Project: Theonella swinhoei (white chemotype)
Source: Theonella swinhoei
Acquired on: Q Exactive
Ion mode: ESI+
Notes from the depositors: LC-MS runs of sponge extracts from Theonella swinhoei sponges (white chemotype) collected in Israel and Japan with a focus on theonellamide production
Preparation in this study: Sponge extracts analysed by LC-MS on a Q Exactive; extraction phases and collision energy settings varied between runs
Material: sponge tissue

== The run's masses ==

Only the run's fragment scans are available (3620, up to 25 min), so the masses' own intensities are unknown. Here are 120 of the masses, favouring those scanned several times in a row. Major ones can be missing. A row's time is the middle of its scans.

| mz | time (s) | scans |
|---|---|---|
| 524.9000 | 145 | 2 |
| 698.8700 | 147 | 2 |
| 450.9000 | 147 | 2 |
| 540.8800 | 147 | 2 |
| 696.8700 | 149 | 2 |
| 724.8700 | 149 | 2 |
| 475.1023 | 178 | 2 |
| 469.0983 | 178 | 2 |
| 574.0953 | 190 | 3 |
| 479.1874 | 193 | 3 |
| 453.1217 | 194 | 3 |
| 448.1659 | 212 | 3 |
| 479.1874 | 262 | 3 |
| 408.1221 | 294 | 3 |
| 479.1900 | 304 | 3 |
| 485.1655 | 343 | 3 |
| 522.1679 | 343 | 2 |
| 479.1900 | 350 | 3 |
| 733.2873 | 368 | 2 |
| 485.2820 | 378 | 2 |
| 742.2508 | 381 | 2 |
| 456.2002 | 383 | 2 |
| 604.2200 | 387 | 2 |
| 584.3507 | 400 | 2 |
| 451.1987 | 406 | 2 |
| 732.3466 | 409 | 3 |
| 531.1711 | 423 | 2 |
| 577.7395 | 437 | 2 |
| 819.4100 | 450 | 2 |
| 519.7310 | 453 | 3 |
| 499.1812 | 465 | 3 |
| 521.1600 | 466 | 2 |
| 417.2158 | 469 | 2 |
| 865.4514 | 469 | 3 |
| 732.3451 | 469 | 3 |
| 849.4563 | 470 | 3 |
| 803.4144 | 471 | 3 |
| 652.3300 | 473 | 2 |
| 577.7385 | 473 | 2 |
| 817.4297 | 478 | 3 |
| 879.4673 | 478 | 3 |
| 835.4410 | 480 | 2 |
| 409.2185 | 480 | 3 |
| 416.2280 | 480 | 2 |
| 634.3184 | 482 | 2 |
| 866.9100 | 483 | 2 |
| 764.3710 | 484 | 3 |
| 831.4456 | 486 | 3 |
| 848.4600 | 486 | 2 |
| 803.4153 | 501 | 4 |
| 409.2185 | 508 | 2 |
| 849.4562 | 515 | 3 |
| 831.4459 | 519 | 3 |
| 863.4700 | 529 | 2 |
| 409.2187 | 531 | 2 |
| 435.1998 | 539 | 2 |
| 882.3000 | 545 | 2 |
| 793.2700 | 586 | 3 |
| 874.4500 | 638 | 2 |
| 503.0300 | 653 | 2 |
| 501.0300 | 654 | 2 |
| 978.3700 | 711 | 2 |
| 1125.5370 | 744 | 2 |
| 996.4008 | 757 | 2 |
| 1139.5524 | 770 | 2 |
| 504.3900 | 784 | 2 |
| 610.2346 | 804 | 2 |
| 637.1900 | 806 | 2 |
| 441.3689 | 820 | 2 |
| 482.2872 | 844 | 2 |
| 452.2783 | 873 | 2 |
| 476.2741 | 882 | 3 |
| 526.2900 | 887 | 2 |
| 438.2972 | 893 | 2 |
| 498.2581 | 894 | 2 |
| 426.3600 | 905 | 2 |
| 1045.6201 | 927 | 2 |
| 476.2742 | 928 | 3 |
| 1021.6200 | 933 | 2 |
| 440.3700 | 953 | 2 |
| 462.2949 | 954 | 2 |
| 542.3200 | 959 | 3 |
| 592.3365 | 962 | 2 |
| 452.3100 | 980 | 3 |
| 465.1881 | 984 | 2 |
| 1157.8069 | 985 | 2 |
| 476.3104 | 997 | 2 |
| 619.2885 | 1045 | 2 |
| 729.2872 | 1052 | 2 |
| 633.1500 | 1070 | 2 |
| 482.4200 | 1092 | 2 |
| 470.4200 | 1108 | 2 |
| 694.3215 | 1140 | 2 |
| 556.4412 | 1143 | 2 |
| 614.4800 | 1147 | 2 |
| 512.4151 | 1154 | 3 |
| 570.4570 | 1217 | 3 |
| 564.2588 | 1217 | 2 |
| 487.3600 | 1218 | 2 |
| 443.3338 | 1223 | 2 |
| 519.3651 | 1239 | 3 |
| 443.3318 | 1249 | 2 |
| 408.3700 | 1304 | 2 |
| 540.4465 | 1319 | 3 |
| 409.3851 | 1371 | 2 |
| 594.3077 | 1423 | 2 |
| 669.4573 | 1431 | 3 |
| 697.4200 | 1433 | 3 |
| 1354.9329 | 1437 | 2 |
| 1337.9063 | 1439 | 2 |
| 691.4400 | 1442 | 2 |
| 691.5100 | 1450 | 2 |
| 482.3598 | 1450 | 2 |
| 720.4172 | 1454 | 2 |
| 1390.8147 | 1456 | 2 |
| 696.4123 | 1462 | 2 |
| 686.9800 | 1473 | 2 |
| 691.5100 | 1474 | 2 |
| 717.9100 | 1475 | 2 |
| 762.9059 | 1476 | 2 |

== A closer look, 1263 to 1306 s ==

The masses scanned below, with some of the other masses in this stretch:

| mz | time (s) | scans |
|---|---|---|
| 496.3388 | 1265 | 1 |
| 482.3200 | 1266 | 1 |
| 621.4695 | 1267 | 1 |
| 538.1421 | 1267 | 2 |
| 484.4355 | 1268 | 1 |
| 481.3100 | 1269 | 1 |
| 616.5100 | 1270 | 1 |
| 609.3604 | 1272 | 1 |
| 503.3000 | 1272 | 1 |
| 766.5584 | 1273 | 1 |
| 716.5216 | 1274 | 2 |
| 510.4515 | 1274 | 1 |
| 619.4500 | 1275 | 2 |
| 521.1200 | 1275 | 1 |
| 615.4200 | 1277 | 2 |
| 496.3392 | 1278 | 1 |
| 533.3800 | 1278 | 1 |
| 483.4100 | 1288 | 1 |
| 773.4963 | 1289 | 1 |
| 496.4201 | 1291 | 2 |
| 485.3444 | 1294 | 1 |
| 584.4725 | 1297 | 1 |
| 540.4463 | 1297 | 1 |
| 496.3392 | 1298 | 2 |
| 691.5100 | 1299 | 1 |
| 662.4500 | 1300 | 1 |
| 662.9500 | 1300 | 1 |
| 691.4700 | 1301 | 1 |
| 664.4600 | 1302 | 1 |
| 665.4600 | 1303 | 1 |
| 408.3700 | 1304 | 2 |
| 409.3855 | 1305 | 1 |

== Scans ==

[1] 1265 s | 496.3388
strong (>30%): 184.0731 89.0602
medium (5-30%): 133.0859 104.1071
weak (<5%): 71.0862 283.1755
Fragments are those of a lysophosphatidylcholine. Mass fits LPC 16:0, C24H50NO7P, as [M+H]+. The spectrum gives chain length, not branching or attachment site.
Annotated peaks:
184.0731 C5H15NO4P+
104.1071 C5H14NO+
71.0862 C5H11+

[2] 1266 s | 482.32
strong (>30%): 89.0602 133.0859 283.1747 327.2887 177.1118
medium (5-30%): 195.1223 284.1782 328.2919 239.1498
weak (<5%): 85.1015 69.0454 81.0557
Low-mass fragments fit 133.0859 C6H13O3+, 89.0602 C4H9O2+. Often a marker: 133.0859 (polyethylene glycol unit), 89.0602 (polyethylene glycol unit); isomers are possible. Formula: undetermined. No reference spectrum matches.

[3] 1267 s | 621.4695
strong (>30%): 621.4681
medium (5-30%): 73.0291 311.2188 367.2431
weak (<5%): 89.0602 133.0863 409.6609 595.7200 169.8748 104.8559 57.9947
Low-mass fragments fit 133.0863 C6H13O3+, 89.0602 C4H9O2+, 73.0291 C3H5O2+. Formula: undetermined. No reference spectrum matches.

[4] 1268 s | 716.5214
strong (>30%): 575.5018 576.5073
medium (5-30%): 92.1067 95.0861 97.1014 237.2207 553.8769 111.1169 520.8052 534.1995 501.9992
[M+H]+ of PE 34:2, C39H74NO8P (rule-based lipid annotation). Only the total of carbons and double bonds is known.
Annotated peaks:
111.1169 C8H15+
97.1014 C7H13+
95.0861 C7H11+

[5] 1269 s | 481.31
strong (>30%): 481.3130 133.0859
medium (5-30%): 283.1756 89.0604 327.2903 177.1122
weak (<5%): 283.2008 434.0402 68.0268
Low-mass fragments fit 133.0859 C6H13O3+, 89.0604 C4H9O2+. Often a marker: 133.0859 (polyethylene glycol unit), 89.0604 (polyethylene glycol unit); isomers are possible. Formula: undetermined. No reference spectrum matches.

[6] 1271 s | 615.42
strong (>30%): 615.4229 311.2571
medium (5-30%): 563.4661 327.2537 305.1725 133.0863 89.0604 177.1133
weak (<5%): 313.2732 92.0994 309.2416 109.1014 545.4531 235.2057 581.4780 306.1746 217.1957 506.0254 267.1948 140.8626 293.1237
Low-mass fragments fit 133.0863 C6H13O3+, 109.1014 C8H13+, 89.0604 C4H9O2+. Often a marker: 133.0863 (polyethylene glycol unit), 89.0604 (polyethylene glycol unit); isomers are possible. Formula: undetermined. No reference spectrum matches.

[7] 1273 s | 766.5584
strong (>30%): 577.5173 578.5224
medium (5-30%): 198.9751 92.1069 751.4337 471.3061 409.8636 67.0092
Fragments are those of a phosphatidylglycerol (or its isomer BMP). Mass fits PG 34:1, C40H77O10P, as [M+NH4]+.

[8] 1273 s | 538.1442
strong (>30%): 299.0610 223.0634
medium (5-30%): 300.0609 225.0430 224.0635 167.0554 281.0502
Reads as siloxane background ion. (p = 0.95)

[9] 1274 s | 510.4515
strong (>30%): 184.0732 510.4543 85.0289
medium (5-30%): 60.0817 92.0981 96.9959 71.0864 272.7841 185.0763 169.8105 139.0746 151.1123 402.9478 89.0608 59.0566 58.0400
Low-mass fragments fit 151.1123 C10H15O+, 85.0289 C4H5O2+. Often a marker: 85.0289 (the acylcarnitine marker); isomers are possible. Formula: undetermined. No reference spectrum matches.

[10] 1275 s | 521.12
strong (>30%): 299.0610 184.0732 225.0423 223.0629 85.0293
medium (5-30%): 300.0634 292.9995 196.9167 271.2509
Reads as siloxane background ion. (p = 0.95)

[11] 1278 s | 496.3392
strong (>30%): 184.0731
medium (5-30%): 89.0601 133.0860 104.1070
Level 3: LPC 16:0 | C24H50NO7P | [M+H]+.
Annotated peaks:
184.0731 C5H15NO4P+
104.1070 C5H14NO+

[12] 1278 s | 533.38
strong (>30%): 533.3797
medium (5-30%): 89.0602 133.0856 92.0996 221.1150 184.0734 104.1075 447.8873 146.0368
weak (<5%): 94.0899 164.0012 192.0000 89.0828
Low-mass fragments fit 104.1075 C5H14NO+, 89.0602 C4H9O2+. Often a marker: 104.1075 (choline), 89.0602 (polyethylene glycol unit); isomers are possible. Formula: undetermined. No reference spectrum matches.

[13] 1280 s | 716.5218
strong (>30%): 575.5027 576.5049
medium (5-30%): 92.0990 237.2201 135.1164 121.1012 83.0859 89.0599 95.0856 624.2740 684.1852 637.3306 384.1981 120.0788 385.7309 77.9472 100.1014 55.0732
PE 34:2, C39H74NO8P, [M+H]+; phosphatidylethanolamine by its class-specific fragments. Only the total of carbons and double bonds is known.
Annotated peaks:
135.1164 C10H15+
121.1012 C9H13+
95.0856 C7H11+
83.0859 C6H11+

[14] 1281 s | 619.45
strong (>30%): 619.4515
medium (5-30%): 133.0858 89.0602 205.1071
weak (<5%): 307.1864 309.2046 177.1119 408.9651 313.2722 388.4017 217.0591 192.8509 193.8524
Low-mass fragments fit 133.0858 C6H13O3+, 89.0602 C4H9O2+. Often a marker: 133.0858 (polyethylene glycol unit), 89.0602 (polyethylene glycol unit); isomers are possible. Formula: undetermined. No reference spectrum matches.

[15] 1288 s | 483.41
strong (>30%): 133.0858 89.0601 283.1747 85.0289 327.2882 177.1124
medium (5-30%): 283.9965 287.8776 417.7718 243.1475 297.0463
Low-mass fragments fit 89.0601 C4H9O2+, 85.0289 C4H5O2+. Often a marker: 89.0601 (polyethylene glycol unit); isomers are possible. Formula: undetermined. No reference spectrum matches.

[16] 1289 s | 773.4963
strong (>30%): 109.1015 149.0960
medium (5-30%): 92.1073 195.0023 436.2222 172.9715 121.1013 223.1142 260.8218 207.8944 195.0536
Low-mass fragments fit 121.1013 C9H13+, 109.1015 C8H13+. Formula: undetermined. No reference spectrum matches.

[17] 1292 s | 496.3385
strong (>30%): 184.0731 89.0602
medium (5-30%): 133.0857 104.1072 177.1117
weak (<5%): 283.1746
Lipid: LPC 16:0 (C24H50NO7P, [M+H]+).
Annotated peaks:
184.0731 C5H15NO4P+
104.1072 C5H14NO+

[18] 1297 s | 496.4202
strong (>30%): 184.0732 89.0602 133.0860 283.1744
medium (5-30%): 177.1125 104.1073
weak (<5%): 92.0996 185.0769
Low-mass fragments fit 133.0860 C6H13O3+, 104.1073 C5H14NO+, 89.0602 C4H9O2+. Often a marker: 133.0860 (polyethylene glycol unit), 89.0602 (polyethylene glycol unit); isomers are possible. Formula: undetermined. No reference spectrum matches.

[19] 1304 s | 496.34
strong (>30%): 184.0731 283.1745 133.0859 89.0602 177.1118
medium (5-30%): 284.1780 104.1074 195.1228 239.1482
LPC 16:0, C24H50NO7P, [M+H]+; lysophosphatidylcholine by its class-specific fragments.
Annotated peaks:
184.0731 C5H15NO4P+
104.1074 C5H14NO+

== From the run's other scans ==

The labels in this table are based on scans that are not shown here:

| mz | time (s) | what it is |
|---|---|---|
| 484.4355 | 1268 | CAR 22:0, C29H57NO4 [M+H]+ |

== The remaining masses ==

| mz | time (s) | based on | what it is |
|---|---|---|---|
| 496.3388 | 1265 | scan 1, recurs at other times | LPC 16:0, C24H50NO7P [M+H]+ (perhaps background, or a peak's tail) |
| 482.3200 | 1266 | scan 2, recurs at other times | unlabelled (perhaps background, or a peak's tail) |
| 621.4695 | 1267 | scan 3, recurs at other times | unlabelled (perhaps background, or a peak's tail) |
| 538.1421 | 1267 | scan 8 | probably a siloxane background ion |
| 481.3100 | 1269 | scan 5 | unlabelled |
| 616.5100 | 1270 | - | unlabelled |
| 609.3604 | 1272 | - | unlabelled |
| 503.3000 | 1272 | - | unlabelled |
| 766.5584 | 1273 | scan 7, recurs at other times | PG 34:1 or its isomer BMP, C40H77O10P [M+NH4]+ (perhaps background, or a peak's tail) |
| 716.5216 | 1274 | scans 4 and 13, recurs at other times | PE 34:2, C39H74NO8P [M+H]+ (perhaps background, or a peak's tail) |
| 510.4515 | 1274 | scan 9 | unlabelled |
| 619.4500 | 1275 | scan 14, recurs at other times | unlabelled (perhaps background, or a peak's tail) |
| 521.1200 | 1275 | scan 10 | probably a siloxane background ion |
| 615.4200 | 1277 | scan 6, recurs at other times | unlabelled (perhaps background, or a peak's tail) |
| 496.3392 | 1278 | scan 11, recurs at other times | LPC 16:0, C24H50NO7P [M+H]+ (perhaps background, or a peak's tail) |
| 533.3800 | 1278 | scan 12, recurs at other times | unlabelled (perhaps background, or a peak's tail) |
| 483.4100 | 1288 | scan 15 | unlabelled |
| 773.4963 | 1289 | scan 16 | unlabelled |
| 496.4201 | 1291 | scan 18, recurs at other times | unlabelled (perhaps background, or a peak's tail) |
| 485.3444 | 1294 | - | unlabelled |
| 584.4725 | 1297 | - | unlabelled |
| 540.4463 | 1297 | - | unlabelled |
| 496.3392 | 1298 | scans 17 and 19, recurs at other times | LPC 16:0, C24H50NO7P [M+H]+ (perhaps background, or a peak's tail) |
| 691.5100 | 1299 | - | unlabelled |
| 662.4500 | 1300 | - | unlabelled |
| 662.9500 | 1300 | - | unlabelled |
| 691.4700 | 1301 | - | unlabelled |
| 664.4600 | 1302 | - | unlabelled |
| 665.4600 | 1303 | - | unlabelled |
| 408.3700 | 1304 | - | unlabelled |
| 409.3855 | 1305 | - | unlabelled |